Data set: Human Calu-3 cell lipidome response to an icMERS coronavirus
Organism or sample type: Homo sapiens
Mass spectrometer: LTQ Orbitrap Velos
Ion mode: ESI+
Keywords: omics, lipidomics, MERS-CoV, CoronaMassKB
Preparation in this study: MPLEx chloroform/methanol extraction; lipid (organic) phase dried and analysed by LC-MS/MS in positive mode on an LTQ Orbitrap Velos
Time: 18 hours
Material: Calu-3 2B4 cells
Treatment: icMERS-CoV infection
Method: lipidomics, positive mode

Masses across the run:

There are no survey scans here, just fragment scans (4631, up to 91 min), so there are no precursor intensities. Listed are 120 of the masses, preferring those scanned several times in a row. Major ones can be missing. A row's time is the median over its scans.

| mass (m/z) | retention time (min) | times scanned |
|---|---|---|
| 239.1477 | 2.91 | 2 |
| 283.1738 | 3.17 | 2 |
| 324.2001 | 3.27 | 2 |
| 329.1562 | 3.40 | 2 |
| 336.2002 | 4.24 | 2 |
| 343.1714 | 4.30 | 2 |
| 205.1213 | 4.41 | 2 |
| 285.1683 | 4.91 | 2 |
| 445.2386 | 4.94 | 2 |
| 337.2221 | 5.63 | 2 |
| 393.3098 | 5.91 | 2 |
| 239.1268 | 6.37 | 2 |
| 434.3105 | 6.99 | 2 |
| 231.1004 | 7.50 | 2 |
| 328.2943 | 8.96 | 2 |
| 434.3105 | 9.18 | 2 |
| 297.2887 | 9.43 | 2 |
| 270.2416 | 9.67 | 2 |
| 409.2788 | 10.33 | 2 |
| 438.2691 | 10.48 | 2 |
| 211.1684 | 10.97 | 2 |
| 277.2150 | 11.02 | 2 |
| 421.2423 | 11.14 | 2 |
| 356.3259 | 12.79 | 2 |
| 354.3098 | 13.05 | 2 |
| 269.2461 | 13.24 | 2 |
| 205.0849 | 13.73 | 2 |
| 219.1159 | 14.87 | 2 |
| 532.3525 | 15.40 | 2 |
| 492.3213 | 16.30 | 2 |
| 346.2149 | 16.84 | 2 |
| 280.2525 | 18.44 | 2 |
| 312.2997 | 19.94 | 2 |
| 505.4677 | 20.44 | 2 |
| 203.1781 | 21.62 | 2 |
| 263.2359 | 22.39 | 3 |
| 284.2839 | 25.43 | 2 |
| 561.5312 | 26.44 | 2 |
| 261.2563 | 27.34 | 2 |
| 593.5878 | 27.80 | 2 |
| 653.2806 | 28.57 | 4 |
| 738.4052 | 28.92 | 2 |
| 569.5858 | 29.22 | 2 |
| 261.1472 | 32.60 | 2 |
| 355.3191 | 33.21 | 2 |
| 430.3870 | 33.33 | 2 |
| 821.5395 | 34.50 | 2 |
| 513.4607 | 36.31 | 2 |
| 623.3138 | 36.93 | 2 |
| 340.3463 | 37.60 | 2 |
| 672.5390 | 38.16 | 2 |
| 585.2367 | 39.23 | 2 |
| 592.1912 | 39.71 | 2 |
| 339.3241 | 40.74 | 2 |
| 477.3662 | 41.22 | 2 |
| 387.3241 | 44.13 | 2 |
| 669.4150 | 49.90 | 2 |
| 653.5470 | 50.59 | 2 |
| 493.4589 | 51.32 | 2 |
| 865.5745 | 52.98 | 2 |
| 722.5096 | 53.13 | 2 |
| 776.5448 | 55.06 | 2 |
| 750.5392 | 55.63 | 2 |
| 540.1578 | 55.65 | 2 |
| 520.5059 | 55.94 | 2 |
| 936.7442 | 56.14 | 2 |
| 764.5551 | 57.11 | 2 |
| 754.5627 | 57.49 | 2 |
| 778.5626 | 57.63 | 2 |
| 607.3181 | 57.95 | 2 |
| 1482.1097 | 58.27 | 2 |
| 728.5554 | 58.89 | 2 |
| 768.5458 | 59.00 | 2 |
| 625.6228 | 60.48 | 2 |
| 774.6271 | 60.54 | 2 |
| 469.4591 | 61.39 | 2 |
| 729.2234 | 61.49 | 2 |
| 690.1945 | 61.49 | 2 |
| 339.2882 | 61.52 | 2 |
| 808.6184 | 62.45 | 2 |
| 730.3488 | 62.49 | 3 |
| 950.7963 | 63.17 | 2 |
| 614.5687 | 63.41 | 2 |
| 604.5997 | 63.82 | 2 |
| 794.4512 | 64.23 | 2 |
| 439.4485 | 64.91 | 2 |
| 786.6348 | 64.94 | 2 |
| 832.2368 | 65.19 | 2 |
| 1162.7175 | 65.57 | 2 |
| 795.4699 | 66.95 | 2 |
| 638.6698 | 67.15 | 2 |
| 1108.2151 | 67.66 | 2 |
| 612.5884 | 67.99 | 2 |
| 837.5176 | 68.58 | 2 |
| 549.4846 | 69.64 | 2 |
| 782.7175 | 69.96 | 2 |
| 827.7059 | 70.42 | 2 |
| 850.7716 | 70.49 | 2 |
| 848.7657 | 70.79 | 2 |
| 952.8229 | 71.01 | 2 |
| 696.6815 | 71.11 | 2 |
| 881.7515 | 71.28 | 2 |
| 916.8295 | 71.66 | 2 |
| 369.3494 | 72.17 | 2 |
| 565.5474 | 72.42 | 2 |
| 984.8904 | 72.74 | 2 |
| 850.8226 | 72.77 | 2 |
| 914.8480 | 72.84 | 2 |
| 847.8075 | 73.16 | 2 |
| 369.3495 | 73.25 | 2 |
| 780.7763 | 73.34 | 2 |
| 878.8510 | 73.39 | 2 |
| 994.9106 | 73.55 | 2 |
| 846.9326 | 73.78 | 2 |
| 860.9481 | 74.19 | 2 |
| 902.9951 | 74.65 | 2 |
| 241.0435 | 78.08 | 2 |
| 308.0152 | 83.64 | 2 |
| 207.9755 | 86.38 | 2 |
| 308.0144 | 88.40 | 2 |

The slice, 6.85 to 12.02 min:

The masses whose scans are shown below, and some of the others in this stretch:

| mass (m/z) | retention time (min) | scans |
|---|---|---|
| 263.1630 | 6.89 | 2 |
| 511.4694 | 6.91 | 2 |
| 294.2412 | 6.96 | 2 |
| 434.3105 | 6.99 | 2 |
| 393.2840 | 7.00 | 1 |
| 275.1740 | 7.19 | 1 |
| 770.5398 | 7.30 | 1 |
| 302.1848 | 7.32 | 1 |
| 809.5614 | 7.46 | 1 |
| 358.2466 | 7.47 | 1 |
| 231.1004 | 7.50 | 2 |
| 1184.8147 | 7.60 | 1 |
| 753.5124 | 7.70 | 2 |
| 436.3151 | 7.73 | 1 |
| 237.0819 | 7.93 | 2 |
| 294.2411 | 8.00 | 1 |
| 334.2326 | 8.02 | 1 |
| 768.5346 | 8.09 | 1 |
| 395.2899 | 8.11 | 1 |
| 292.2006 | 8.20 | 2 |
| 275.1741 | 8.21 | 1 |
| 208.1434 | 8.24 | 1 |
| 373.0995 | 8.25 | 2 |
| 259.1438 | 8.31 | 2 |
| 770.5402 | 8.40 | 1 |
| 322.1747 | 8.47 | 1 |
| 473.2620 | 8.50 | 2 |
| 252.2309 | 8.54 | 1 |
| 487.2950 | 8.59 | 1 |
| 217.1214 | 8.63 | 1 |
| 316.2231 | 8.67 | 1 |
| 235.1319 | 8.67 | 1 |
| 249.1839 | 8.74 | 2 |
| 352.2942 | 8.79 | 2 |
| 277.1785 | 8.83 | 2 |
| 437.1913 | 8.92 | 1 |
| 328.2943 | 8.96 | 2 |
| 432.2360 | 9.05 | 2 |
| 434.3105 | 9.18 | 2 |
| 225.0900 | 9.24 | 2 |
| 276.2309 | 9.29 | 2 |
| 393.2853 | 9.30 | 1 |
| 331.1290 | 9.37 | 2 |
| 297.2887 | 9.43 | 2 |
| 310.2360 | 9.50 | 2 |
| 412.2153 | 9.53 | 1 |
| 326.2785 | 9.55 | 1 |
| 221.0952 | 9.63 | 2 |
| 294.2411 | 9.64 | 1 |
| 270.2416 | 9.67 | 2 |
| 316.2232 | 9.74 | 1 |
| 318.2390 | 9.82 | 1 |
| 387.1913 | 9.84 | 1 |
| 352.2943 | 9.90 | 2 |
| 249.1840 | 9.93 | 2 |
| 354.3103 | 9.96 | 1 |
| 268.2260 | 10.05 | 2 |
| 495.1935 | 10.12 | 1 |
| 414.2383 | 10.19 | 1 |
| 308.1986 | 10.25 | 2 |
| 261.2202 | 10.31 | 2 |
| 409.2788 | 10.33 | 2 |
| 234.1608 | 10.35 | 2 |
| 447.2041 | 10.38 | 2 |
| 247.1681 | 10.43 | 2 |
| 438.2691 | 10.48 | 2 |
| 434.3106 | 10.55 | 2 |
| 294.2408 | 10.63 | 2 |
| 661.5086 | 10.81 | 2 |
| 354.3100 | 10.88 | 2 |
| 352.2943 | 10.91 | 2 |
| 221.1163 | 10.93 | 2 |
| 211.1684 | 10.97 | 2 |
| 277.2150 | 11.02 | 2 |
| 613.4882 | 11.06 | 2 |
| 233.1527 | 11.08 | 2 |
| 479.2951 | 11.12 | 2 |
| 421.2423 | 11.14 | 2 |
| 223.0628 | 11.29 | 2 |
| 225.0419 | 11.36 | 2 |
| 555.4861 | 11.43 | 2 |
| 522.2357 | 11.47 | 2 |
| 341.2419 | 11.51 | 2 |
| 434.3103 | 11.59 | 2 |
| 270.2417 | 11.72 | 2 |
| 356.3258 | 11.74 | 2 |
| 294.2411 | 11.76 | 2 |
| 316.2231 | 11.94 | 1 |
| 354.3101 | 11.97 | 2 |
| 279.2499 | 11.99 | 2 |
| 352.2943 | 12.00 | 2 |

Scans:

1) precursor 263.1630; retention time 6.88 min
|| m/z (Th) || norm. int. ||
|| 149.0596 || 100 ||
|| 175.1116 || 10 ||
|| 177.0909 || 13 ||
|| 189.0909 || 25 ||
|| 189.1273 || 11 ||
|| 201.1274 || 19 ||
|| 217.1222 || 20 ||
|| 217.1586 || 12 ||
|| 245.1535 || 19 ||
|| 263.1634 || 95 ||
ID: Likely formula C16H22O3 ([M+H]+, ion C16H23O3+). (p = 0.88).
Peak formulas, by exact mass:
  263.1634 precursor
  245.1535 C16H21O2+
  217.1586 C15H21O+
  217.1222 C14H17O2+
  201.1274 C14H17O+
  189.1273 C13H17O+
  189.0909 C12H13O2+
  177.0909 C11H13O2+
  175.1116 C12H15O+
  149.0596 C9H9O2+

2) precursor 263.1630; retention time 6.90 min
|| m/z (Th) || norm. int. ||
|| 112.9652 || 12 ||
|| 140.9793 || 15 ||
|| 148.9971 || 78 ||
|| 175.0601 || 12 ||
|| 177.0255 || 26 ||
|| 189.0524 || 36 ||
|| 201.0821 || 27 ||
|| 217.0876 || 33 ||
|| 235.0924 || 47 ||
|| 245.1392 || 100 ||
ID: The ion is C16H23O3+. This scan alone may not settle the call. Some main peaks are unassigned, so the spectrum may be mixed.

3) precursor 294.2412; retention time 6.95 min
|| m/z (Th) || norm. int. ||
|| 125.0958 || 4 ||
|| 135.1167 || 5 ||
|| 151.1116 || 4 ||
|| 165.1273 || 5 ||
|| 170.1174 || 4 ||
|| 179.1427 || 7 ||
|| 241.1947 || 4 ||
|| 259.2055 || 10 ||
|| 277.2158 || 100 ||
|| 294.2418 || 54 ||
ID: The ion is C18H32NO2+. (p = 1.00).
Peak formulas, by exact mass:
  294.2418 precursor
  277.2158 C18H29O2+
  259.2055 C18H27O+
  241.1947 C18H25+
  179.1427 C12H19O+
  170.1174 C9H16NO2+
  165.1273 C11H17O+
  151.1116 C10H15O+
  135.1167 C10H15+
  125.0958 C8H13O+

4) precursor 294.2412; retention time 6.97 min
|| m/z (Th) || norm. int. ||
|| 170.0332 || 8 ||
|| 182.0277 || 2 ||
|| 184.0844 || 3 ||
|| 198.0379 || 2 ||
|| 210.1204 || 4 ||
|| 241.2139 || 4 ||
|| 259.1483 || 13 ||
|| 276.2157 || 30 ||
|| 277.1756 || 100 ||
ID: Tentative composition C18H32NO2+. This scan alone may not settle the call. Some main peaks are unassigned, so the spectrum may be mixed.

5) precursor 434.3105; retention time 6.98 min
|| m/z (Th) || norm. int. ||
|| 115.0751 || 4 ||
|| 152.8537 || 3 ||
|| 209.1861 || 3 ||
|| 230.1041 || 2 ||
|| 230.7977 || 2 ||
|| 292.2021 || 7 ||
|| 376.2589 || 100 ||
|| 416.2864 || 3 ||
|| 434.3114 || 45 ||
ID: Likely formula C23H39N5O3 ([M+H]+, ion C23H40N5O3+). This scan alone may not settle the call. (p = 0.71).
Peak formulas, by exact mass:
  434.3114 precursor
  376.2589 C21H34N3O3+
  292.2021 C16H26N3O2+

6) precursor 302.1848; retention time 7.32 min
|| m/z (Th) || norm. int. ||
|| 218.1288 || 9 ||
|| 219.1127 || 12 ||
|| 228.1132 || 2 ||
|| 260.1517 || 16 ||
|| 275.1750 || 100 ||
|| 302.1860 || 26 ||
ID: Likely formula C17H23N3O2 ([M+H]+, ion C17H24N3O2+). (p = 0.95).
Peak formulas, by exact mass:
  302.1860 precursor
  275.1750 C16H23N2O2+
  260.1517 C15H20N2O2+•
  219.1127 C12H15N2O2+
  218.1288 C12H16N3O+

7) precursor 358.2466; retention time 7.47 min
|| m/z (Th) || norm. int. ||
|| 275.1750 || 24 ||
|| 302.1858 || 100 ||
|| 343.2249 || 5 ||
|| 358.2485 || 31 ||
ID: Likely formula C21H31N3O2 ([M+H]+, ion C21H32N3O2+). (p = 0.97).
Peak formulas, by exact mass:
  358.2485 precursor
  302.1858 C17H24N3O2+
  275.1750 C16H23N2O2+

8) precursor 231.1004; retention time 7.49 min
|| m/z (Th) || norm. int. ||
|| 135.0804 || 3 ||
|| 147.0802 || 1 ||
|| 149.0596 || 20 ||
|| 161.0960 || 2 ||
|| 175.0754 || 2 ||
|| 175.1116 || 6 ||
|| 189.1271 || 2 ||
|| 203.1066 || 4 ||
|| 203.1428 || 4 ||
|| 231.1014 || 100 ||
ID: The ion is C14H15O3+. (p = 1.00).
Peak formulas, by exact mass:
  231.1014 precursor
  203.1066 C13H15O2+
  175.1116 C12H15O+
  175.0754 C11H11O2+
  161.0960 C11H13O+
  149.0596 C9H9O2+
  147.0802 C10H11O+
  135.0804 C9H11O+

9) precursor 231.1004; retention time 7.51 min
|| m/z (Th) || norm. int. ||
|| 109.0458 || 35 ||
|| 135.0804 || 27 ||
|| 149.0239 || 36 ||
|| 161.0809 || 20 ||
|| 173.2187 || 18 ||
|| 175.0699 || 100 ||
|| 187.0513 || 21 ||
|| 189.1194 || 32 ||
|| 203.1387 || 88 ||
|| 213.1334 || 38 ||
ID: Tentative composition C14H15O3+. Some main peaks are unassigned, so the spectrum may be mixed.

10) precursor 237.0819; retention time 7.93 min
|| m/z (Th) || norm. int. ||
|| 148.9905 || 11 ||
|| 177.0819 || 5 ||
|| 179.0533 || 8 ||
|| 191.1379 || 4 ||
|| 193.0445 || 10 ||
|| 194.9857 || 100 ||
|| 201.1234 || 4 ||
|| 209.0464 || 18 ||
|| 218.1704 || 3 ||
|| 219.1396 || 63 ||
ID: Reads as inorganic or metal-containing ion. This scan alone may not settle the call. (p = 0.70)

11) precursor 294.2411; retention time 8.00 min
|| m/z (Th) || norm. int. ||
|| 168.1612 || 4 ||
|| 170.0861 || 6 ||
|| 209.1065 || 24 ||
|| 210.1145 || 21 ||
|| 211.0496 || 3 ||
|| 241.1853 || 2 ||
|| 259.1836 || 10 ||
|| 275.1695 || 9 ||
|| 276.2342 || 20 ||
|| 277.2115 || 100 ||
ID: Tentative composition C18H32NO2+.

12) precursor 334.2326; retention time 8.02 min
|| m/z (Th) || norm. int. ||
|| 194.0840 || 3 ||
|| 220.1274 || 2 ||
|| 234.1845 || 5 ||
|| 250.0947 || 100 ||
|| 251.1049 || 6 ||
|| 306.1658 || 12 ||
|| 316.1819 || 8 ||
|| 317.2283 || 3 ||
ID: Tentative composition C18H33NNaO3+. Another ion of the same compound would help confirm this. Some main peaks are unassigned, so the spectrum may be mixed.

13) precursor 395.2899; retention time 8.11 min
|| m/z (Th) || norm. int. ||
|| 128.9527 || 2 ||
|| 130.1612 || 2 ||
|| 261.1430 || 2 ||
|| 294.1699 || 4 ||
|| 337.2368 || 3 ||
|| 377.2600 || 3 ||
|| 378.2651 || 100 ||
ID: Tentative composition C23H35N6+. (p = 0.76).
Peak formulas, by exact mass:
  378.2651 C23H32N5+

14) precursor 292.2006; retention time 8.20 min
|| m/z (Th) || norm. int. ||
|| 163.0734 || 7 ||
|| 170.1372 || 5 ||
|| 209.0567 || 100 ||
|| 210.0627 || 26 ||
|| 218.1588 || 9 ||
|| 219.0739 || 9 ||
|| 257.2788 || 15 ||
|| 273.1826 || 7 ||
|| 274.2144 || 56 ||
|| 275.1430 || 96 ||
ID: The ion is C16H26N3O2+. This scan alone may not settle the call. Some main peaks are unassigned, so the spectrum may be mixed.

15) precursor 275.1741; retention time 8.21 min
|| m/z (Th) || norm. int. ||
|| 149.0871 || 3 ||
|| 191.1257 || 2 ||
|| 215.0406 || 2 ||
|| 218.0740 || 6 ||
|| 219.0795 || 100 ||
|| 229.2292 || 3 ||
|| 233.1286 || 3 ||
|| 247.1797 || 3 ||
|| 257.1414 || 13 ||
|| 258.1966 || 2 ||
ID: Tentative composition C16H23N2O2+. This scan alone may not settle the call. Some main peaks are unassigned, so the spectrum may be mixed.

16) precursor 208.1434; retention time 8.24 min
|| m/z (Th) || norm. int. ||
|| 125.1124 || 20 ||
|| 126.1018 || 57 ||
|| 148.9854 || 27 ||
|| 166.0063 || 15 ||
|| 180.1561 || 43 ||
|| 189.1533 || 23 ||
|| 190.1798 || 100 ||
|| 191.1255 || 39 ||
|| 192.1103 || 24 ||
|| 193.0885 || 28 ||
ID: The ion is C11H18N3O+. This scan alone may not settle the call. Some main peaks are unassigned, so the spectrum may be mixed.

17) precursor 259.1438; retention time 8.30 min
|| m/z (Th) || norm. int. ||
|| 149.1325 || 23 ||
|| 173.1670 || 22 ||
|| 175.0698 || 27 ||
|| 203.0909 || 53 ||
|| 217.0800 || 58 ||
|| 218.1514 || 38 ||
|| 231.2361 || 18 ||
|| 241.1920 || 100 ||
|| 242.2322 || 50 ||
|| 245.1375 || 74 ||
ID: Fragments with one fitting formula: 149.1325 C11H17+.

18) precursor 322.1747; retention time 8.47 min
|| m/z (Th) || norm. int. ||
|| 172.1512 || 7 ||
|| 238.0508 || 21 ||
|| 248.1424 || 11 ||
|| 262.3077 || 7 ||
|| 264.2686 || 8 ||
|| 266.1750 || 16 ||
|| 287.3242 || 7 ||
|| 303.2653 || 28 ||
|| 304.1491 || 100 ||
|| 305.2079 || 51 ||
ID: Tentative composition C16H24N3O4+. This scan alone may not settle the call. Some main peaks are unassigned, so the spectrum may be mixed.

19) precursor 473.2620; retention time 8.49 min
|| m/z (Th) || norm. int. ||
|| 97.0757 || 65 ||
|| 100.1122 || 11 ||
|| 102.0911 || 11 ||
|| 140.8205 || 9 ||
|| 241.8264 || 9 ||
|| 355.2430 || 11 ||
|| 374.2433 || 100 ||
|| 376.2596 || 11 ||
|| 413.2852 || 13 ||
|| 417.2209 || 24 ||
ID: Fragments with one fitting formula: 102.0911 C5H12NO+, 100.1122 C6H14N+, 97.0757 C5H9N2+.

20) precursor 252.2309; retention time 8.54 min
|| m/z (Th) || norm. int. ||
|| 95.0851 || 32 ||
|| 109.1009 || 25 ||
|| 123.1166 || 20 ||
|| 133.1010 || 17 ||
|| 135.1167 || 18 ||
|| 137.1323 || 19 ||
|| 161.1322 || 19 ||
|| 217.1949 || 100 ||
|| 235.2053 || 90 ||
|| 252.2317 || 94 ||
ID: Likely formula C16H29NO ([M+H]+, ion C16H30NO+). (p = 0.85). Class: Fatty Acyls.
Peak formulas, by exact mass:
  252.2317 precursor
  235.2053 C16H27O+
  217.1949 C16H25+
  137.1323 C10H17+
  135.1167 C10H15+
  133.1010 C10H13+
  123.1166 C9H15+
  109.1009 C8H13+
  95.0851 C7H11+

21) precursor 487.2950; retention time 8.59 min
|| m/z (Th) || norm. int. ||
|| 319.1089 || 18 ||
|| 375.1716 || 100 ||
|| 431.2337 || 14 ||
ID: Tentatively CC(C)(C)c1cc2c(c(C(C)(C)C)c1)OP(=O)(O)Oc1c(cc(C(C)(C)C)cc1C(C)(C)C)C2 (C29H43O4P, [M+H]+). (p = 0.54). Class: Organic phosphoric acids and derivatives.
Ranked candidates for C29H43O4P [M+H]+:
  CC(C)(C)c1cc2c(c(C(C)(C)C)c1)OP(=O)(O)Oc1c(cc(C(C)(C)C)cc1C(C)(C)C)C2: 0.54
  CC(C)(C)c1ccc2c(C(C)(C)C)c1Cc1c(C(C)(C)C)ccc(c1C(C)(C)C)OP(=O)(O)O2: 0.04
  COP1(=O)Oc2c(cc(C(C)(C)C)cc2C(C)(C)C)-c2cc(C(C)(C)C)cc(C(C)(C)C)c2O1: 0.04
  CC(C)(C)c1cc2c(c(C(C)(C)C)c1)Cc1c(cc(C(C)(C)C)cc1C(C)(C)C)OP(=O)(O)O2: 0.04
  none of these: 0.34
Peak formulas, by exact mass:
  431.2337 C25H36O4P+
  375.1716 C21H28O4P+
  319.1089 C17H20O4P+

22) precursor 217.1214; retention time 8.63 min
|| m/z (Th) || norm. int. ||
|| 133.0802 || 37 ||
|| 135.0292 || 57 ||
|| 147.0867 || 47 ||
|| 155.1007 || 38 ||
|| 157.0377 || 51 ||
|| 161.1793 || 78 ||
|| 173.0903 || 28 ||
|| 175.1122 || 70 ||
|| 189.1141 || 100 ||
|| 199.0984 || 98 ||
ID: The ion is C14H17O2+. This scan alone may not settle the call. Some main peaks are unassigned, so the spectrum may be mixed.

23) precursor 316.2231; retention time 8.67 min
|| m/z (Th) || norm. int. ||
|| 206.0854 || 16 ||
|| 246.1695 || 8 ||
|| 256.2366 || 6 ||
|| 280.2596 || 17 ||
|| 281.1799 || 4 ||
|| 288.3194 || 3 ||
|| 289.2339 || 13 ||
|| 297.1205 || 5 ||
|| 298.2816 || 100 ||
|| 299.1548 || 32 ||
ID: The ion is C18H31NNaO2+. Another ion of the same compound would help confirm this. Some main peaks are unassigned, so the spectrum may be mixed.

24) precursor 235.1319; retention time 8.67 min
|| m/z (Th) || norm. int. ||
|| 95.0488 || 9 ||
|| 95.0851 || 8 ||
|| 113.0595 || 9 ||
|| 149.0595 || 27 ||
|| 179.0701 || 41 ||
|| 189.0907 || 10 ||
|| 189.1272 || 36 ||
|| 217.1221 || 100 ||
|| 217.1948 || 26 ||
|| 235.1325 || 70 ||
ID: The ion is C14H19O3+. (p = 1.00).
Peak formulas, by exact mass:
  235.1325 precursor
  217.1221 C14H17O2+
  189.1272 C13H17O+
  189.0907 C12H13O2+
  179.0701 C10H11O3+
  149.0595 C9H9O2+
  113.0595 C6H9O2+
  95.0851 C7H11+
  95.0488 C6H7O+

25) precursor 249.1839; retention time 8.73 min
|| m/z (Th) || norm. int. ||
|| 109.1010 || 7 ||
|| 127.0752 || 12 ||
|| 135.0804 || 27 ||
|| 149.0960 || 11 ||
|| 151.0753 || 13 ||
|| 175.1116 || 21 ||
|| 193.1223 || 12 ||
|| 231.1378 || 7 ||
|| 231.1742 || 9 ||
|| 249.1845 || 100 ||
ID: The ion is C16H25O2+. (p = 1.00).
Peak formulas, by exact mass:
  249.1845 precursor
  231.1742 C16H23O+
  193.1223 C12H17O2+
  175.1116 C12H15O+
  151.0753 C9H11O2+
  149.0960 C10H13O+
  135.0804 C9H11O+
  127.0752 C7H11O2+
  109.1010 C8H13+

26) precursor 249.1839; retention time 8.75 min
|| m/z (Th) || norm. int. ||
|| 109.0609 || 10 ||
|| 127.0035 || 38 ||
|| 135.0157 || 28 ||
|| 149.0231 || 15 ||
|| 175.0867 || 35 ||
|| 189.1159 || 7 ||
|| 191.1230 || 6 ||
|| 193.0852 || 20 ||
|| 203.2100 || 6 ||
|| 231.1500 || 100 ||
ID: The ion is C16H25O2+. This scan alone may not settle the call. Some main peaks are unassigned, so the spectrum may be mixed.

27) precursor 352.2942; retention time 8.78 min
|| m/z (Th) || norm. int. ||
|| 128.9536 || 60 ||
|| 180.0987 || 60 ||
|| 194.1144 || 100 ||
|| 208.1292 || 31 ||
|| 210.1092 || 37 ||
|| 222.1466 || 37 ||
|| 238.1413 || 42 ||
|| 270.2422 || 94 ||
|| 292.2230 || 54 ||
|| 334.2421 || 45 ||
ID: Tentative composition C20H38N3O2+. This scan alone may not settle the call.

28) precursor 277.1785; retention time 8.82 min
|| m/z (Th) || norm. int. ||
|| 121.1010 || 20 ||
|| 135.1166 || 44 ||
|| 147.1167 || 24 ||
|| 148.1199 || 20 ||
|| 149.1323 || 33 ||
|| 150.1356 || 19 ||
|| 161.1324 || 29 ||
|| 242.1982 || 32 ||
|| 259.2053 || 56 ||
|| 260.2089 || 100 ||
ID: Likely formula C17H24O3 ([M+H]+, ion C17H25O3+).

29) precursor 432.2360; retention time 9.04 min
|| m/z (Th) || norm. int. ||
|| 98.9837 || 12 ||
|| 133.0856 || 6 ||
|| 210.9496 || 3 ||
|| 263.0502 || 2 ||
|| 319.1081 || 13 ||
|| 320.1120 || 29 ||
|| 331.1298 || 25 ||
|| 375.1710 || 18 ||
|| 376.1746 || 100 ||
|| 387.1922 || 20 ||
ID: Losses from the precursor: C4H8 to 376.1746. Fragments with one fitting formula: 133.0856 C6H13O3+.

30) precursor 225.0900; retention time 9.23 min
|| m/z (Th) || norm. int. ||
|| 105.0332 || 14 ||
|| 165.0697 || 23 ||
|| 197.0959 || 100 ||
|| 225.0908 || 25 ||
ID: Tentatively methyl 2-hydroxy-2,2-diphenylacetate, COC(=O)C(O)(c1ccccc1)c1ccccc1 (C15H14O3, [M+H-H2O]+). (p = 0.69).
Ranked candidates for C15H14O3 [M+H-H2O]+:
  methyl 2-hydroxy-2,2-diphenylacetate, COC(=O)C(O)(c1ccccc1)c1ccccc1: 0.69
  none of these: 0.31
Peak formulas, by exact mass:
  225.0908 precursor
  197.0959 C14H13O+
  165.0697 C13H9+
  105.0332 C7H5O+

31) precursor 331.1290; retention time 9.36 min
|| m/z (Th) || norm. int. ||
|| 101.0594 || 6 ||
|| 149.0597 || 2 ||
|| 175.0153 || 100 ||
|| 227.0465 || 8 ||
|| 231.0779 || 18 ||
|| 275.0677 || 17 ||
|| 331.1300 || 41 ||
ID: Tentative composition C15H24O6P+. (p = 0.50).
Ranked candidates for C15H23O6P [M+H]+:
  CCCCOP(=O)(OCC1(CO)COC1)Oc1ccccc1 (in silico): 0.15
  none of these: 0.85
Peak formulas, by exact mass:
  331.1300 precursor
  275.0677 C11H16O6P+
  231.0779 C10H16O4P+
  227.0465 C10H12O4P+
  175.0153 C6H8O4P+
  101.0594 C5H9O2+

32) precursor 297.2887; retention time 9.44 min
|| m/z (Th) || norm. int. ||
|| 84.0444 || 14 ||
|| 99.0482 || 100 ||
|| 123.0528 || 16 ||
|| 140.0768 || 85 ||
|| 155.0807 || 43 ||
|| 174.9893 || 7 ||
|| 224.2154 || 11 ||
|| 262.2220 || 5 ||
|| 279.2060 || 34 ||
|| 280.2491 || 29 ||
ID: The ion is C18H37N2O+. This scan alone may not settle the call. Some main peaks are unassigned, so the spectrum may be mixed.

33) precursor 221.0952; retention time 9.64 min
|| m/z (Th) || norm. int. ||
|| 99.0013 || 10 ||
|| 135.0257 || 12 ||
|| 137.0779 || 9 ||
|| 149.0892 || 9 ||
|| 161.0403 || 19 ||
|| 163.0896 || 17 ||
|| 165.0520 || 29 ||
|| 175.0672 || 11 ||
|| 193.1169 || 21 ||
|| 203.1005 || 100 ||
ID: The ion is C16H13O+. This scan alone may not settle the call. Some main peaks are unassigned, so the spectrum may be mixed.

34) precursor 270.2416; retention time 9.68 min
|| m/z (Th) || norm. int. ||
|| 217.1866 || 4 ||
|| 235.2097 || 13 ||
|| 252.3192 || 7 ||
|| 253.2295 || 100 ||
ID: Tentative composition C16H32NO2+. Some main peaks are unassigned, so the spectrum may be mixed.

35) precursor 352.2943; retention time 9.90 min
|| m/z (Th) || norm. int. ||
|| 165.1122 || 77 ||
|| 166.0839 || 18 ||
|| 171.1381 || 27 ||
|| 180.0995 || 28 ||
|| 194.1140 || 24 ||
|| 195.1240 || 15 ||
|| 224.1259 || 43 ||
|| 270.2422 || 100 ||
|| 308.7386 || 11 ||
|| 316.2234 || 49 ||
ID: The ion is C20H38N3O2+. This scan alone may not settle the call.

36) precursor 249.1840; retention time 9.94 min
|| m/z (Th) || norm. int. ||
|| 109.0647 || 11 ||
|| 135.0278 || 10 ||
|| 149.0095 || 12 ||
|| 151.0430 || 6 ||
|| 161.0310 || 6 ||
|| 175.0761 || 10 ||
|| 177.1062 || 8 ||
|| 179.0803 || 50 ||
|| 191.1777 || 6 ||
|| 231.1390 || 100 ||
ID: The ion is C16H25O2+. This scan alone may not settle the call. Some main peaks are unassigned, so the spectrum may be mixed.

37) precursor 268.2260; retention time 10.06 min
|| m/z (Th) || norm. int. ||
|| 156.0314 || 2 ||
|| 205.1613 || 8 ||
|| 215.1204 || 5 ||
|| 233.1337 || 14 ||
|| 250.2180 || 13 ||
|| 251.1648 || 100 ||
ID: Tentative composition C16H30NO2+. Some main peaks are unassigned, so the spectrum may be mixed.

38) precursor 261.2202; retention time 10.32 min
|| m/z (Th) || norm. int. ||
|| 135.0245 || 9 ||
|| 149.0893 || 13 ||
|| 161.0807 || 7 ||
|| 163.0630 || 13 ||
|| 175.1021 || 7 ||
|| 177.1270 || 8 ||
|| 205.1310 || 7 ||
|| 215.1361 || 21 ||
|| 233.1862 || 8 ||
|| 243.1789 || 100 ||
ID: Tentative composition C18H29O+. This scan alone may not settle the call. Some main peaks are unassigned, so the spectrum may be mixed.

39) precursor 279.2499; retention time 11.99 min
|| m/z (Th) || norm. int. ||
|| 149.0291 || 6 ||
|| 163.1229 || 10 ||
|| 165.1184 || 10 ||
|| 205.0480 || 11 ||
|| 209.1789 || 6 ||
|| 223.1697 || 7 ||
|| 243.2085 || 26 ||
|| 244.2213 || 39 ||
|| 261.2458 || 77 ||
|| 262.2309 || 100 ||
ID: Tentative composition C18H32NO+. What was isolated is the M+1 isotope of that ion.

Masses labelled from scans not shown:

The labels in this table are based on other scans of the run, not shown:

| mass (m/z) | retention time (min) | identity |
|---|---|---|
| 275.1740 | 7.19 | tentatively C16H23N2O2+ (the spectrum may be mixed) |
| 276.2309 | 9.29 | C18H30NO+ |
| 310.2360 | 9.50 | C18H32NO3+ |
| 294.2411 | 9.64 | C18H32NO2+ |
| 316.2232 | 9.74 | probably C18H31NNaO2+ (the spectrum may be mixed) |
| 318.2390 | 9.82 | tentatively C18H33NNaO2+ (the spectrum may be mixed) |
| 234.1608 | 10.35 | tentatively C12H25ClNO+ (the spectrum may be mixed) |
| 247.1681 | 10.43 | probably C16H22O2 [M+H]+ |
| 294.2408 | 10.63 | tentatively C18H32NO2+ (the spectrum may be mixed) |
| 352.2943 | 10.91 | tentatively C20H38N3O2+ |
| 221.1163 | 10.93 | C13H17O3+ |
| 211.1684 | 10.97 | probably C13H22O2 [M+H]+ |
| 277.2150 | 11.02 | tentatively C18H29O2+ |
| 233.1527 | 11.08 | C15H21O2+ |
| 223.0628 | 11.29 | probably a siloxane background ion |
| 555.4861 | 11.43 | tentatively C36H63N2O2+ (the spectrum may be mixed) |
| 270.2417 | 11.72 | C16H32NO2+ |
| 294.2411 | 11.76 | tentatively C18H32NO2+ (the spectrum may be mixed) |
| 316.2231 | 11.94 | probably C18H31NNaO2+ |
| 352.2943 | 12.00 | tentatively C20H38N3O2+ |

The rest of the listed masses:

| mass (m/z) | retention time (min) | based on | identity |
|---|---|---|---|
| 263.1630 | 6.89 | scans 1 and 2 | probably C16H22O3 [M+H]+ |
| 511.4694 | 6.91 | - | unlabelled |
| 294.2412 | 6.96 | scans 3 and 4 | C18H32NO2+ |
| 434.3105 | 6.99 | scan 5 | probably C23H39N5O3 [M+H]+ |
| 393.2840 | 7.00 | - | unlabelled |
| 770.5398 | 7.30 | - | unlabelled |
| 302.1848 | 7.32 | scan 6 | probably C17H23N3O2 [M+H]+ |
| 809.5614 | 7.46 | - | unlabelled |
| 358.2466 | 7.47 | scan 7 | probably C21H31N3O2 [M+H]+ |
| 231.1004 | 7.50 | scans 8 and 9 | C14H15O3+ |
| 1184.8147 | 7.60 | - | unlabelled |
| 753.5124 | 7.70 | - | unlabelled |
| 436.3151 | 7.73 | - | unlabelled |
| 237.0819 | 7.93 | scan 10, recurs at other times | probably an inorganic or metal-containing ion (perhaps background, or a peak's tail) |
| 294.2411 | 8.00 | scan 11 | tentatively C18H32NO2+ |
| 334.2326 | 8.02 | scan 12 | tentatively C18H33NNaO3+ (the spectrum may be mixed) |
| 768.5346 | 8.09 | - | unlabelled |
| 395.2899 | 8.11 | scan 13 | tentatively C23H35N6+ |
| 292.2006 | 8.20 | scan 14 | probably C16H26N3O2+ (the spectrum may be mixed) |
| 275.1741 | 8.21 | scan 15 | tentatively C16H23N2O2+ (the spectrum may be mixed) |
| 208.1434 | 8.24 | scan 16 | probably C11H18N3O+ (the spectrum may be mixed) |
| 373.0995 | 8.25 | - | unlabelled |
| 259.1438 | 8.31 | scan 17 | unlabelled |
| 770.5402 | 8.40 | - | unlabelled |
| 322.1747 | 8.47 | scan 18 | tentatively C16H24N3O4+ (the spectrum may be mixed) |
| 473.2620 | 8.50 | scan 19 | unlabelled |
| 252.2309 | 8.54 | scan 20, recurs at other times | probably C16H29NO [M+H]+ (perhaps background, or a peak's tail) |
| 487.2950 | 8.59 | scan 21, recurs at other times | tentatively CC(C)(C)c1cc2c(c(C(C)(C)C)c1)OP(=O)(O)Oc1c(cc(C(C)(C)C)cc1C(C)(C)C)C2, C29H43O4P [M+H]+, usually a lab contaminant (perhaps background, or a peak's tail) |
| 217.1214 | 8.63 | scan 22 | probably C14H17O2+ (the spectrum may be mixed) |
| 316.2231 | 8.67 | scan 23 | probably C18H31NNaO2+ (the spectrum may be mixed) |
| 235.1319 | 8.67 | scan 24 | C14H19O3+ |
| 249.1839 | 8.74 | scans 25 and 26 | C16H25O2+ |
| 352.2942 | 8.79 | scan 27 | tentatively C20H38N3O2+ |
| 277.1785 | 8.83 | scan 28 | probably C17H24O3 [M+H]+ |
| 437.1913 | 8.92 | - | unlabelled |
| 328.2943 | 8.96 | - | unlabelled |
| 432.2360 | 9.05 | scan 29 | unlabelled |
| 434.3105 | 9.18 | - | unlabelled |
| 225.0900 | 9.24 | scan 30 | tentatively methyl 2-hydroxy-2,2-diphenylacetate, C15H14O3 [M+H-H2O]+ |
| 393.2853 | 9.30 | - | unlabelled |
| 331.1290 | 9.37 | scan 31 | tentatively C15H24O6P+ |
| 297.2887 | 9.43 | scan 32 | probably C18H37N2O+ (the spectrum may be mixed) |
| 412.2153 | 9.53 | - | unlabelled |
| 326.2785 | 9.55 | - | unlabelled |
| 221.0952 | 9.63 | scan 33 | probably C16H13O+ (the spectrum may be mixed) |
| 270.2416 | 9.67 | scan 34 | tentatively C16H32NO2+ (the spectrum may be mixed) |
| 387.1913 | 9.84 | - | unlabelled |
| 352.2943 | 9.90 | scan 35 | probably C20H38N3O2+ |
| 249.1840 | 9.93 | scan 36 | probably C16H25O2+ (the spectrum may be mixed) |
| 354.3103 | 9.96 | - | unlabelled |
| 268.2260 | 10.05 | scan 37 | tentatively C16H30NO2+ (the spectrum may be mixed) |
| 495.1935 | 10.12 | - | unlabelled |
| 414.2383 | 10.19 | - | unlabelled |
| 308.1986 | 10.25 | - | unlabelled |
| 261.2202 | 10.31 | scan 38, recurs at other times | tentatively C18H29O+ (the spectrum may be mixed) (perhaps background, or a peak's tail) |
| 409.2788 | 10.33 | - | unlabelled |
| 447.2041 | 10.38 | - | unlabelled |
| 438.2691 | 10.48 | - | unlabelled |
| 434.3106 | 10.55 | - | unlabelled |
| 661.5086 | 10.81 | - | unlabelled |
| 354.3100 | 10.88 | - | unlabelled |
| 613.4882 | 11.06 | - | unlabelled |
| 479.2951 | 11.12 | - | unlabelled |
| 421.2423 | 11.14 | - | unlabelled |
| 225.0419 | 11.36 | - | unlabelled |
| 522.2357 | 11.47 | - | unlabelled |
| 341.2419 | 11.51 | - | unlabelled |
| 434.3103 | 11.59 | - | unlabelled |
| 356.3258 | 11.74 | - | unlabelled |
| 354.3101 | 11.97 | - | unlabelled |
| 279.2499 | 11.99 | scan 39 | perhaps an isotope peak of C18H32NO+ |